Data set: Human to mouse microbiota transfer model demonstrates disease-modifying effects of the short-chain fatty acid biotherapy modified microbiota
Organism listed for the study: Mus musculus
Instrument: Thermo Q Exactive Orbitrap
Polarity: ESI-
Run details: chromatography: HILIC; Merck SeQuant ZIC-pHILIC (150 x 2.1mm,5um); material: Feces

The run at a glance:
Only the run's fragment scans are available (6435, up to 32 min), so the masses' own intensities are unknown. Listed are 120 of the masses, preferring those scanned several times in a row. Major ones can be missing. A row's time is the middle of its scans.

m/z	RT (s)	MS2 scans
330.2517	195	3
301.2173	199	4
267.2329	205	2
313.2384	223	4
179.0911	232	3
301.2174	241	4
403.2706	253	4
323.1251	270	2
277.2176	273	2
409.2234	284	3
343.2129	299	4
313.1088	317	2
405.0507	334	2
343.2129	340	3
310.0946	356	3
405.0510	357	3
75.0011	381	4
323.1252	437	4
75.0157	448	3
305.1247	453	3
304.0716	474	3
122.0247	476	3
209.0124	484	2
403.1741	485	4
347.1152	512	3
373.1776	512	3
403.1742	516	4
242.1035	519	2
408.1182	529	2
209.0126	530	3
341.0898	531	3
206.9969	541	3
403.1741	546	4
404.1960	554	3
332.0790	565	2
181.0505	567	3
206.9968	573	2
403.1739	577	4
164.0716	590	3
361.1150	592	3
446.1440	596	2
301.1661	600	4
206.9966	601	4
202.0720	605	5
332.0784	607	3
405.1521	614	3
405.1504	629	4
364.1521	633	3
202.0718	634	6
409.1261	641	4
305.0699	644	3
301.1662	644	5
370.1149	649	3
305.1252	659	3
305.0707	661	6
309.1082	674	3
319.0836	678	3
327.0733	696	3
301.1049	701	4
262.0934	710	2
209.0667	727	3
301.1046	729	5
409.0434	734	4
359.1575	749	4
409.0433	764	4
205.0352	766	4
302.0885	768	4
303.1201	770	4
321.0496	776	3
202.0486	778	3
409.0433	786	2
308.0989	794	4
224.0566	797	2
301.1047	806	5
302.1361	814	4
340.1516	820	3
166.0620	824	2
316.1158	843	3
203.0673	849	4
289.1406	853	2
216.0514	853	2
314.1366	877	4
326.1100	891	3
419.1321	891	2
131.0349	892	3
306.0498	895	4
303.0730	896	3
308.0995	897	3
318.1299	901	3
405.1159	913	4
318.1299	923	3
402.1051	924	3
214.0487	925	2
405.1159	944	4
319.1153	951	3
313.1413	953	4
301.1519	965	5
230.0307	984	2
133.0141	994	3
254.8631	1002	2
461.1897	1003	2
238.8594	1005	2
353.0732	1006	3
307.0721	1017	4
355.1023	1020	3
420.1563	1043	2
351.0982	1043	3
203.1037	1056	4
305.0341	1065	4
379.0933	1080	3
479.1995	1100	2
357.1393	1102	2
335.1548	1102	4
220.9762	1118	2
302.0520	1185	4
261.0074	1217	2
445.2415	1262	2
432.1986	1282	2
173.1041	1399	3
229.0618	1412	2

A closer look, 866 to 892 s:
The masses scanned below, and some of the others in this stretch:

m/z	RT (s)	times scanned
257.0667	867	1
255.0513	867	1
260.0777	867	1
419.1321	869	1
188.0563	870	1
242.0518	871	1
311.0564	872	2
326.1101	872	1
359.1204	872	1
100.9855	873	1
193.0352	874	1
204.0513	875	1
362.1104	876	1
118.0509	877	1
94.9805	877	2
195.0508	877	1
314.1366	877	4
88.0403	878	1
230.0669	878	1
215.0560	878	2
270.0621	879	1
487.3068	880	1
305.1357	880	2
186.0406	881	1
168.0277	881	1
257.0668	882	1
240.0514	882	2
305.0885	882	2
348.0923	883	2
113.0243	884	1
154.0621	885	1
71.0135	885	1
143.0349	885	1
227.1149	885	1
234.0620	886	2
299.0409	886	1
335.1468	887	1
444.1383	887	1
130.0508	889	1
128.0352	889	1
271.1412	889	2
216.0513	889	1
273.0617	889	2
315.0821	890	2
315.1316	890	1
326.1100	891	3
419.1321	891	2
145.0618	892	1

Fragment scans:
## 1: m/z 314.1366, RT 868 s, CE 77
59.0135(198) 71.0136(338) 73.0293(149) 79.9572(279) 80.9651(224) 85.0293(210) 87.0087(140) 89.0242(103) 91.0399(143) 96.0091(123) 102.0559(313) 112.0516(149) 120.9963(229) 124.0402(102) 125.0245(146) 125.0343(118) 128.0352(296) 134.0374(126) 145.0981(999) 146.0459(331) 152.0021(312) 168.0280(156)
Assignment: Small ions: 146.0459 C5H8NO4-, 145.0981 C6H13N2O2-, 128.0352 C5H6NO3-, 125.0245 C6H5O3-, 124.0402 C6H6NO2-, 112.0516 C4H6N3O-, 102.0559 C4H8NO2-, 96.0091 C4H2NO2-, 91.0399 C3H7O3-, 89.0242 C3H5O3-, 87.0087 C3H3O3-, 85.0293 C4H5O2-, 73.0293 C3H5O2-, 71.0136 C3H3O2-, 59.0135 C2H3O2-. The spectrum may be mixed.

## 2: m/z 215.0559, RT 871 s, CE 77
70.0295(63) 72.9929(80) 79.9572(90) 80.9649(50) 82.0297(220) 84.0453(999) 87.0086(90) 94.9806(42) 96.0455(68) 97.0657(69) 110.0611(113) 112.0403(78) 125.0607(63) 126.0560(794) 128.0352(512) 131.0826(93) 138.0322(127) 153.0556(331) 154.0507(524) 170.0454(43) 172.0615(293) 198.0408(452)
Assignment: Tentative composition C9H11O6-. Much of the strong signal is not assigned to this ion. The spectrum may be mixed.

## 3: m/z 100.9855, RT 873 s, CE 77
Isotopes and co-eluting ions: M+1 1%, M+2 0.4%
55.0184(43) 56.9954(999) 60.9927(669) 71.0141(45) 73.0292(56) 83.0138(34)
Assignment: Mass differences fit CO2 to 56.9954.

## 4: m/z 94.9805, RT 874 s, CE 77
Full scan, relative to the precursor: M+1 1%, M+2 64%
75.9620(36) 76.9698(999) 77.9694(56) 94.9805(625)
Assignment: Reads as inorganic or metal-containing ion. A better scan would help confirm this. Estimated probability 0.78.

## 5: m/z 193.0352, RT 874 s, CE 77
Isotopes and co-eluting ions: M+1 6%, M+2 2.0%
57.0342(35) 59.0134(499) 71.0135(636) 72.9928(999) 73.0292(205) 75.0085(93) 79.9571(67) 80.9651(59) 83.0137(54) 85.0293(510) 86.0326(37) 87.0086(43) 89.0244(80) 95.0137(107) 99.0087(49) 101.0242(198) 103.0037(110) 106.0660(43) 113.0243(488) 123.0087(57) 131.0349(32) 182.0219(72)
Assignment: C6H9O7-; most likely C6H10O7 as [M-H]-. No structure assigned. Estimated probability 0.98. Likely class: Organooxygen compounds.
Fragment ions: 59.0134: C2H3O2- | 71.0135: C3H3O2- | 72.9928: C2HO3- | 73.0292: C3H5O2- | 75.0085: C2H3O3- | 83.0137: C4H3O2- | 85.0293: C4H5O2- | 87.0086: C3H3O3- | 89.0244: C3H5O3- | 95.0137: C5H3O2- | 99.0087: C4H3O3- (loss of C2H6O4) | 101.0242: C4H5O3- (loss of C2H4O4) | 103.0037: C3H3O4- (loss of C3H6O3) | 113.0243: C5H5O3- (loss of CH4O4)
Possible structures for C6H10O7 [M-H]- (probability): 2,3,4,5-tetrahydroxy-6-oxohexanoic acid, O=CC(O)C(O)C(O)C(O)C(=O)O (0.31) | Glucuronic acid, O=C(O)C1OC(O)C(O)C(O)C1O (0.15) | 2,3,4-trihydroxy-3-(hydroxymethyl)-5-oxopentanoic acid, O=CC(O)C(O)(CO)C(O)C(=O)O (0.04) | other (0.50)

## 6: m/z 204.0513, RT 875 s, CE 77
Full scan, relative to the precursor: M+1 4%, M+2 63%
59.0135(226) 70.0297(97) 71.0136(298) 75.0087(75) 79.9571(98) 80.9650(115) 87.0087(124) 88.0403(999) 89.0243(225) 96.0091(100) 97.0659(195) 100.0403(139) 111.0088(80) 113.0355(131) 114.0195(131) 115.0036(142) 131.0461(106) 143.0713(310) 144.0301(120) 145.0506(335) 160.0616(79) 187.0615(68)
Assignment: Tentative composition C7H10NO6-. Estimated probability 0.86.
Fragment ions: 59.0135: C2H3O2- | 70.0297: C3H4NO- | 71.0136: C3H3O2- | 75.0087: C2H3O3- | 87.0087: C3H3O3- | 88.0403: C3H6NO2- | 89.0243: C3H5O3- | 96.0091: C4H2NO2- | 97.0659: C6H9O- | 100.0403: C4H6NO2- | 111.0088: C5H3O3- (loss of C2H7NO3) | 114.0195: C4H4NO3- (loss of C3H6O3) | 115.0036: C4H3O4- (loss of C3H7NO2) | 144.0301: C5H6NO4- (loss of C2H4O2) | 145.0506: C6H9O4- (loss of CHNO2) | 160.0616: C6H10NO4- (loss of CO2)

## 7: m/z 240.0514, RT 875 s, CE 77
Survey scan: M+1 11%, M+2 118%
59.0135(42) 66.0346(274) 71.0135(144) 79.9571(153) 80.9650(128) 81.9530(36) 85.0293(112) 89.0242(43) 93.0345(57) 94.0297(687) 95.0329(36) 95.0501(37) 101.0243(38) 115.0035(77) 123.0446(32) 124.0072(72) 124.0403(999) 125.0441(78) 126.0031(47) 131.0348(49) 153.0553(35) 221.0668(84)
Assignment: C10H10NO6-; most likely C10H11NO6 as [M-H]-. No structure assigned. Estimated probability 0.92.
Fragment ions: 59.0135: C2H3O2- | 66.0346: C4H4N- | 71.0135: C3H3O2- | 85.0293: C4H5O2- | 89.0242: C3H5O3- | 93.0345: C6H5O- | 94.0297: C5H4NO- | 115.0035: C4H3O4- | 124.0403: C6H6NO2- | 131.0348: C5H7O4-
Possible structures for C10H11NO6 [M-H]- (probability): O=Cc1ccc(CO)n1C(CC(=O)O)C(=O)O (in silico) (0.16) | O=C(O)CC(C(=O)O)n1cccc1C(=O)CO (in silico) (0.03) | other (0.81)

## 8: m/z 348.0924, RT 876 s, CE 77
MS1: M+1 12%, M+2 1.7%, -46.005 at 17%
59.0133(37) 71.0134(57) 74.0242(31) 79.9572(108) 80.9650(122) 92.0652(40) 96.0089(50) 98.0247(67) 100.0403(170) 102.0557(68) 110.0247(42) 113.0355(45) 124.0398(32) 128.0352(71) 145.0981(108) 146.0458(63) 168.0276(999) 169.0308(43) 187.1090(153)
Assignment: Small ions: 146.0458 C5H8NO4-, 145.0981 C6H13N2O2-, 128.0352 C5H6NO3-, 102.0557 C4H8NO2-, 100.0403 C4H6NO2-, 98.0247 C4H4NO2-, 96.0089 C4H2NO2-, 71.0134 C3H3O2-.

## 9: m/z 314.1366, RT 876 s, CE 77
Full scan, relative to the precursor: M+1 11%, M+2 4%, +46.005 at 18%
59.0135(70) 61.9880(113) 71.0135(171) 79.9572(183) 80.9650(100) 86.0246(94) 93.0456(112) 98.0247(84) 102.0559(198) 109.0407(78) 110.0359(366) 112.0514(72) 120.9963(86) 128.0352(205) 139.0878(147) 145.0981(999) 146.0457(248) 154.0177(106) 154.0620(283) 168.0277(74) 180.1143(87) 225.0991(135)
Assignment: Small ions: 154.0620 C6H8N3O2-, 146.0457 C5H8NO4-, 145.0981 C6H13N2O2-, 139.0878 C7H11N2O-, 128.0352 C5H6NO3-, 112.0514 C4H6N3O-, 110.0359 C4H4N3O-, 109.0407 C5H5N2O-, 102.0559 C4H8NO2-, 98.0247 C4H4NO2-, 93.0456 C5H5N2-, 86.0246 C3H4NO2-, 71.0135 C3H3O2-, 59.0135 C2H3O2-.

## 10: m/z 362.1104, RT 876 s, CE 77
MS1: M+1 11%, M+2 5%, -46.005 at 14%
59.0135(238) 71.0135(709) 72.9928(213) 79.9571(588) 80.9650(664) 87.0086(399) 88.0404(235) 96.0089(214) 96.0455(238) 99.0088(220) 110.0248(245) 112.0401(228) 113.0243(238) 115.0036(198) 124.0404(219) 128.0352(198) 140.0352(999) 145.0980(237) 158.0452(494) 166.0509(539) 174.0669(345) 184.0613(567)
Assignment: Small ions: 145.0980 C6H13N2O2-, 140.0352 C6H6NO3-, 128.0352 C5H6NO3-, 124.0404 C6H6NO2-, 115.0036 C4H3O4-, 113.0243 C5H5O3-, 112.0401 C5H6NO2-, 110.0248 C5H4NO2-, 99.0088 C4H3O3-, 96.0455 C5H6NO-, 96.0089 C4H2NO2-, 88.0404 C3H6NO2-, 87.0086 C3H3O3-, 72.9928 C2HO3-, 71.0135 C3H3O2-, 59.0135 C2H3O2-. Often a marker: 113.0243 (hexuronic acid or hexose fragment); isomers are possible.

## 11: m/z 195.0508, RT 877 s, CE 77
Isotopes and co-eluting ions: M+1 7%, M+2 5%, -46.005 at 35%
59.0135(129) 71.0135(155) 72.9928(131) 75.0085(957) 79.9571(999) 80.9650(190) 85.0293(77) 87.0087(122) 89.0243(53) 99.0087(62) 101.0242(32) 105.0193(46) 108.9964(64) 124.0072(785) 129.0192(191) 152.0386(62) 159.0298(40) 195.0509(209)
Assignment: Tentative composition C6H11O7-. Much of the strong signal is not assigned to this ion.

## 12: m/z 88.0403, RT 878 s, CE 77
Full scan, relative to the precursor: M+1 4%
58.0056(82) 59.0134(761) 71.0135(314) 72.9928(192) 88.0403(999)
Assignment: The ion is C3H6NO2-. Estimated probability 0.93.
Fragment ions: 59.0134: C2H3O2- (loss of CH3N) | 71.0135: C3H3O2- (loss of NH3) | 88.0403: precursor

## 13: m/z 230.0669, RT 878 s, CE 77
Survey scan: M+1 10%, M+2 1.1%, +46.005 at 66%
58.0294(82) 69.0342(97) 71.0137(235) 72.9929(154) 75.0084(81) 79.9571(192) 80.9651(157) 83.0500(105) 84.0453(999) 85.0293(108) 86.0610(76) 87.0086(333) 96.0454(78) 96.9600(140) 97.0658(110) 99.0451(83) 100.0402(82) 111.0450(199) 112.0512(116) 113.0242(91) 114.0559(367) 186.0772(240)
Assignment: C9H12NO6-; most likely C9H13NO6 as [M-H]-. No structure assigned. Estimated probability 0.89.
Fragment ions: 58.0294: C2H4NO- | 69.0342: C4H5O- | 71.0137: C3H3O2- | 72.9929: C2HO3- | 75.0084: C2H3O3- | 83.0500: C5H7O- | 84.0453: C4H6NO- | 85.0293: C4H5O2- | 86.0610: C4H8NO- | 87.0086: C3H3O3- | 96.0454: C5H6NO- | 97.0658: C6H9O- | 99.0451: C5H7O2- | 100.0402: C4H6NO2- | 111.0450: C6H7O2- | 113.0242: C5H5O3- | 114.0559: C5H8NO2- | 186.0772: C8H12NO4- (loss of CO2)

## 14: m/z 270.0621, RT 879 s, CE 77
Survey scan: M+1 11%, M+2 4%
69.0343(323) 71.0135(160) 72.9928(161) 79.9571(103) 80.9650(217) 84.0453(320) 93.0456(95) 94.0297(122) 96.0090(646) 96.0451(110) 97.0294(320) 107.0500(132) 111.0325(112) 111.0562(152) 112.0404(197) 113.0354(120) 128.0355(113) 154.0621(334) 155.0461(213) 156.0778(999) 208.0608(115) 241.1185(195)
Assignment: Mass differences fit C6H8O6 to 94.0297. Small ions: 154.0621 C6H8N3O2-, 128.0355 C5H6NO3-, 113.0354 C4H5N2O2-, 112.0404 C5H6NO2-, 111.0562 C5H7N2O-, 107.0500 C7H7O-, 97.0294 C5H5O2-, 96.0451 C5H6NO-, 96.0090 C4H2NO2-, 94.0297 C5H4NO-, 93.0456 C5H5N2-, 84.0453 C4H6NO-, 72.9928 C2HO3-, 71.0135 C3H3O2-, 69.0343 C4H5O-.

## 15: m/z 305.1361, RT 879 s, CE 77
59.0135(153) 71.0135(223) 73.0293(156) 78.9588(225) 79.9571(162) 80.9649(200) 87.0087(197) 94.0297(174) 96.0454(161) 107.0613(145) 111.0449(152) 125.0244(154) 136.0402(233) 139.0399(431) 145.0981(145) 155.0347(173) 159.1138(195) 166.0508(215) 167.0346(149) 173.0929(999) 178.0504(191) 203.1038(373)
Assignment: Mass differences fit C5H8O4 to 173.0929. Small ions: 173.0929 C7H13N2O3-, 159.1138 C7H15N2O2-, 155.0347 C7H7O4-, 145.0981 C6H13N2O2-, 139.0399 C7H7O3-, 125.0244 C6H5O3-, 111.0449 C6H7O2-, 107.0613 C6H7N2-, 96.0454 C5H6NO-, 94.0297 C5H4NO-, 87.0087 C3H3O3-, 73.0293 C3H5O2-, 71.0135 C3H3O2-, 59.0135 C2H3O2-. The spectrum may be mixed.

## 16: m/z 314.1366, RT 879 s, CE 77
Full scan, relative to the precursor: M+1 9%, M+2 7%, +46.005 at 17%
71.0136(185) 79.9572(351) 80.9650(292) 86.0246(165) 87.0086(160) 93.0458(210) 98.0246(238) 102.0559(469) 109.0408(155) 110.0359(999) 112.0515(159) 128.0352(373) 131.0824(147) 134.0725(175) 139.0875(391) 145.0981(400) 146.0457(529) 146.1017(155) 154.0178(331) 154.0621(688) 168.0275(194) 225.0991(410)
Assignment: Mass differences fit C6H12O6 to 134.0725. Small ions: 154.0621 C6H8N3O2-, 146.0457 C5H8NO4-, 145.0981 C6H13N2O2-, 139.0875 C7H11N2O-, 134.0725 C7H8N3-, 131.0824 C5H11N2O2-, 128.0352 C5H6NO3-, 112.0515 C4H6N3O-, 110.0359 C4H4N3O-, 109.0408 C5H5N2O-, 102.0559 C4H8NO2-, 98.0246 C4H4NO2-, 93.0458 C5H5N2-, 87.0086 C3H3O3-, 86.0246 C3H4NO2-, 71.0136 C3H3O2-.

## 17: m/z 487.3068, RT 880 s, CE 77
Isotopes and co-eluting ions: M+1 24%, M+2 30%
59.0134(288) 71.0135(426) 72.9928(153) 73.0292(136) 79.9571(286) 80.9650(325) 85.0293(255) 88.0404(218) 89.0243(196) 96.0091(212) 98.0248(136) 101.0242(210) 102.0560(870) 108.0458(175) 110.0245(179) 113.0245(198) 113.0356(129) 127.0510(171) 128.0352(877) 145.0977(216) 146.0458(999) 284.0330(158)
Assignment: Small ions: 146.0458 C5H8NO4-, 145.0977 C6H13N2O2-, 128.0352 C5H6NO3-, 127.0510 C5H7N2O2-, 113.0356 C4H5N2O2-, 113.0245 C5H5O3-, 110.0245 C5H4NO2-, 108.0458 C6H6NO-, 102.0560 C4H8NO2-, 101.0242 C4H5O3-, 98.0248 C4H4NO2-, 96.0091 C4H2NO2-, 89.0243 C3H5O3-, 88.0404 C3H6NO2-, 85.0293 C4H5O2-, 73.0292 C3H5O2-, 72.9928 C2HO3-, 71.0135 C3H3O2-, 59.0134 C2H3O2-. Often a marker: 113.0245 (hexuronic acid or hexose fragment), 89.0243 (lactate); isomers are possible.

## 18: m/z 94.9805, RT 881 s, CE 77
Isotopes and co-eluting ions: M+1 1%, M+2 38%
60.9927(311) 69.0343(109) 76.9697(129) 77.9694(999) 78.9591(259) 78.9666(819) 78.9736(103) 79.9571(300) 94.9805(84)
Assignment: Reads as inorganic or metal-containing ion. Estimated probability 0.80.

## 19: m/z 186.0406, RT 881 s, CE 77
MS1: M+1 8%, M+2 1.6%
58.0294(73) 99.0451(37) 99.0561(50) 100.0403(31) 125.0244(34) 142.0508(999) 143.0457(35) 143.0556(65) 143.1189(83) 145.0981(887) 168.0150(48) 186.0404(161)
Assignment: C7H8NO5-; most likely C7H9NO5 as [M-H]-. No structure assigned. Estimated probability 0.84.
Fragment ions: 58.0294: C2H4NO- | 142.0508: C6H8NO3- (loss of CO2) | 186.0404: precursor

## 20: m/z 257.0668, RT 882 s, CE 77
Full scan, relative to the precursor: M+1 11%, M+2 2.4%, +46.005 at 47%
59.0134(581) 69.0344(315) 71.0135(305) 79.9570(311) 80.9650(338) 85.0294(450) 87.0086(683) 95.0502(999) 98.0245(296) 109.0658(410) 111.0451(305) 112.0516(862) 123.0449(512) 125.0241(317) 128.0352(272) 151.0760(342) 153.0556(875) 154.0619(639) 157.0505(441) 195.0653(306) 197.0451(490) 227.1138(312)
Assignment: The ion is C11H13O7-. Estimated probability 1.00.
Fragment ions: 59.0134: C2H3O2- | 69.0344: C4H5O- | 71.0135: C3H3O2- | 85.0294: C4H5O2- | 87.0086: C3H3O3- | 95.0502: C6H7O- | 109.0658: C7H9O- | 111.0451: C6H7O2- | 123.0449: C7H7O2- | 125.0241: C6H5O3- | 151.0760: C9H11O2- | 153.0556: C8H9O3- | 157.0505: C7H9O4- | 195.0653: C10H11O4- (loss of CH2O3) | 197.0451: C9H9O5- (loss of C2H4O2)

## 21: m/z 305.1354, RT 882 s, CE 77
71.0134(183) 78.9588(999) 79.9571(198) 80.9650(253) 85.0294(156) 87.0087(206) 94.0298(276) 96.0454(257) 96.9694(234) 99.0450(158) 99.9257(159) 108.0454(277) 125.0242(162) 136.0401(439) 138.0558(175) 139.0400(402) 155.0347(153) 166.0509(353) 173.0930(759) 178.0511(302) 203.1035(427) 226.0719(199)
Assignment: Mass differences fit C5H8O4 to 173.0930. Small ions: 173.0930 C7H13N2O3-, 155.0347 C7H7O4-, 139.0400 C7H7O3-, 138.0558 C7H8NO2-, 125.0242 C6H5O3-, 108.0454 C6H6NO-, 99.0450 C5H7O2-, 96.0454 C5H6NO-, 94.0298 C5H4NO-, 87.0087 C3H3O3-, 85.0294 C4H5O2-, 71.0134 C3H3O2-. The spectrum may be mixed.

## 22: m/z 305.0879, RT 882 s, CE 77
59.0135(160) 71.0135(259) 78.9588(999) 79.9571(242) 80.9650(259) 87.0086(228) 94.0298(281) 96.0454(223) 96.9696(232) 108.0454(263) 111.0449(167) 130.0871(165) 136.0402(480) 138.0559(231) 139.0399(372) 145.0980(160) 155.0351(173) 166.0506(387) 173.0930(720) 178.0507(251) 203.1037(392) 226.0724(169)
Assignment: Reads as metal adduct ion. Estimated probability 0.51. The spectrum may be mixed.

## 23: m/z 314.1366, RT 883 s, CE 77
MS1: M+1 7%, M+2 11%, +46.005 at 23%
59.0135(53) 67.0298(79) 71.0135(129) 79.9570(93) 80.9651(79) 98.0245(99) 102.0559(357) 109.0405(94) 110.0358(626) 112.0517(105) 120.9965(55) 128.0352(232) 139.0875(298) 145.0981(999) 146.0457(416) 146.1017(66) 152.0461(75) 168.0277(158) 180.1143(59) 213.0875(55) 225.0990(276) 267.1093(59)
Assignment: Small ions: 152.0461 C6H6N3O2-, 146.0457 C5H8NO4-, 145.0981 C6H13N2O2-, 139.0875 C7H11N2O-, 128.0352 C5H6NO3-, 112.0517 C4H6N3O-, 110.0358 C4H4N3O-, 109.0405 C5H5N2O-, 102.0559 C4H8NO2-, 98.0245 C4H4NO2-, 71.0135 C3H3O2-, 67.0298 C3H3N2-, 59.0135 C2H3O2-.

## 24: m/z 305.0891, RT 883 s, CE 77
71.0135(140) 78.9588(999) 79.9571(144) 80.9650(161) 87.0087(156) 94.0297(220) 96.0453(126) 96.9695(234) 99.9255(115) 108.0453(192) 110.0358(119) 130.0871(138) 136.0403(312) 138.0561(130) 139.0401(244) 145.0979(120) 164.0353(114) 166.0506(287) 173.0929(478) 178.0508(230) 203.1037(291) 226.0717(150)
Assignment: Reads as metal adduct ion. Estimated probability 0.51. The spectrum may be mixed.

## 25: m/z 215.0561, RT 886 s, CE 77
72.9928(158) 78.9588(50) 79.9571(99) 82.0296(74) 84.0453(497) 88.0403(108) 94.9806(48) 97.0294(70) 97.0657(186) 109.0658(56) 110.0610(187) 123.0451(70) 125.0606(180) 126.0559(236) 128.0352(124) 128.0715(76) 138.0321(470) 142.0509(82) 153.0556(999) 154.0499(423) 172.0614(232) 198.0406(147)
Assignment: The ion is C9H11O6-. Estimated probability 0.97.
Fragment ions: 72.9928: C2HO3- | 97.0294: C5H5O2- | 97.0657: C6H9O- | 109.0658: C7H9O- | 123.0451: C7H7O2- (loss of C2H4O4) | 125.0606: C7H9O2- (loss of C2H2O4) | 138.0321: C7H6O3-• | 153.0556: C8H9O3- (loss of CH2O3)

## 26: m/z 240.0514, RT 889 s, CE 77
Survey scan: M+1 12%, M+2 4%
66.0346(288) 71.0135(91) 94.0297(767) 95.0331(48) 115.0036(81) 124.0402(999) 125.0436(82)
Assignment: C10H10NO6-; most likely C10H11NO6 as [M-H]-. No structure assigned. Estimated probability 0.98.
Fragment ions: 66.0346: C4H4N- | 71.0135: C3H3O2- | 94.0297: C5H4NO- | 115.0036: C4H3O4- | 124.0402: C6H6NO2-
Possible structures for C10H11NO6 [M-H]- (probability): O=Cc1ccc(CO)n1C(CC(=O)O)C(=O)O (in silico) (0.16) | O=C(O)CC(C(=O)O)n1cccc1C(=O)CO (in silico) (0.03) | other (0.81)

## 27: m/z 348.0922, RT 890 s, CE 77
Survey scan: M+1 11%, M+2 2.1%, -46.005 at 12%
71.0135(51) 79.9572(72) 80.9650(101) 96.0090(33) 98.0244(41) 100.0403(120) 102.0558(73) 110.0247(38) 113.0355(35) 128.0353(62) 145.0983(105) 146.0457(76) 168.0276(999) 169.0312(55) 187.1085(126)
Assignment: Mass differences fit C6H12O6 to 168.0276. Small ions: 146.0457 C5H8NO4-, 145.0983 C6H13N2O2-, 128.0353 C5H6NO3-, 102.0558 C4H8NO2-, 100.0403 C4H6NO2-, 71.0135 C3H3O2-.

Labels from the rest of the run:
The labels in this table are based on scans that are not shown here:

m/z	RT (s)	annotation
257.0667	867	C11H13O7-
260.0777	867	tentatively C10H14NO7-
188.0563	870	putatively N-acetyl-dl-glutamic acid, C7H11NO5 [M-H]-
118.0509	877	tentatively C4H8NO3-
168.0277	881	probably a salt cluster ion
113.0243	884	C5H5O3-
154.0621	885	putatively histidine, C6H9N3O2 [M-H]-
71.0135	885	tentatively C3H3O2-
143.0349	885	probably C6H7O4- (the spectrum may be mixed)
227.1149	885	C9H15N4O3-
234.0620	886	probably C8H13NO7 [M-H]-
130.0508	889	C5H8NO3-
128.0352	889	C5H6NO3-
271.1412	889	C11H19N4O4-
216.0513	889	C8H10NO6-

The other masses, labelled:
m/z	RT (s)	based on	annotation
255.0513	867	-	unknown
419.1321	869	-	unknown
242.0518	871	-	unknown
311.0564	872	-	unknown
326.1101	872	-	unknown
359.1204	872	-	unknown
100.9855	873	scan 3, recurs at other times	unknown (perhaps background, or a peak's tail)
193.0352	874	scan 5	probably C6H10O7 [M-H]-
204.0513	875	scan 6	tentatively C7H10NO6-
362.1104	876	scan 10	unknown
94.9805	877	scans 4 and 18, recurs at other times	probably an inorganic or metal-containing ion (perhaps background, or a peak's tail)
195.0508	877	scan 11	tentatively C6H11O7- (the spectrum may be mixed)
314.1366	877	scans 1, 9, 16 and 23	unknown
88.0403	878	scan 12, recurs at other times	C3H6NO2- (perhaps background, or a peak's tail)
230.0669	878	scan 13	probably C9H13NO6 [M-H]-
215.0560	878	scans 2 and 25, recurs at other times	tentatively C9H11O6- (the spectrum may be mixed) (perhaps background, or a peak's tail)
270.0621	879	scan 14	unknown
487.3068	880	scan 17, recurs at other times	unknown (perhaps background, or a peak's tail)
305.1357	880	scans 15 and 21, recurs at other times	unknown (perhaps background, or a peak's tail)
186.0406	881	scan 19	probably C7H9NO5 [M-H]-
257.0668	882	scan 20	C11H13O7-
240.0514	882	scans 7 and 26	probably C10H11NO6 [M-H]-
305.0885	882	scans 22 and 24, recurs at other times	probably a metal adduct ion (perhaps background, or a peak's tail)
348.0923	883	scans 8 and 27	unknown
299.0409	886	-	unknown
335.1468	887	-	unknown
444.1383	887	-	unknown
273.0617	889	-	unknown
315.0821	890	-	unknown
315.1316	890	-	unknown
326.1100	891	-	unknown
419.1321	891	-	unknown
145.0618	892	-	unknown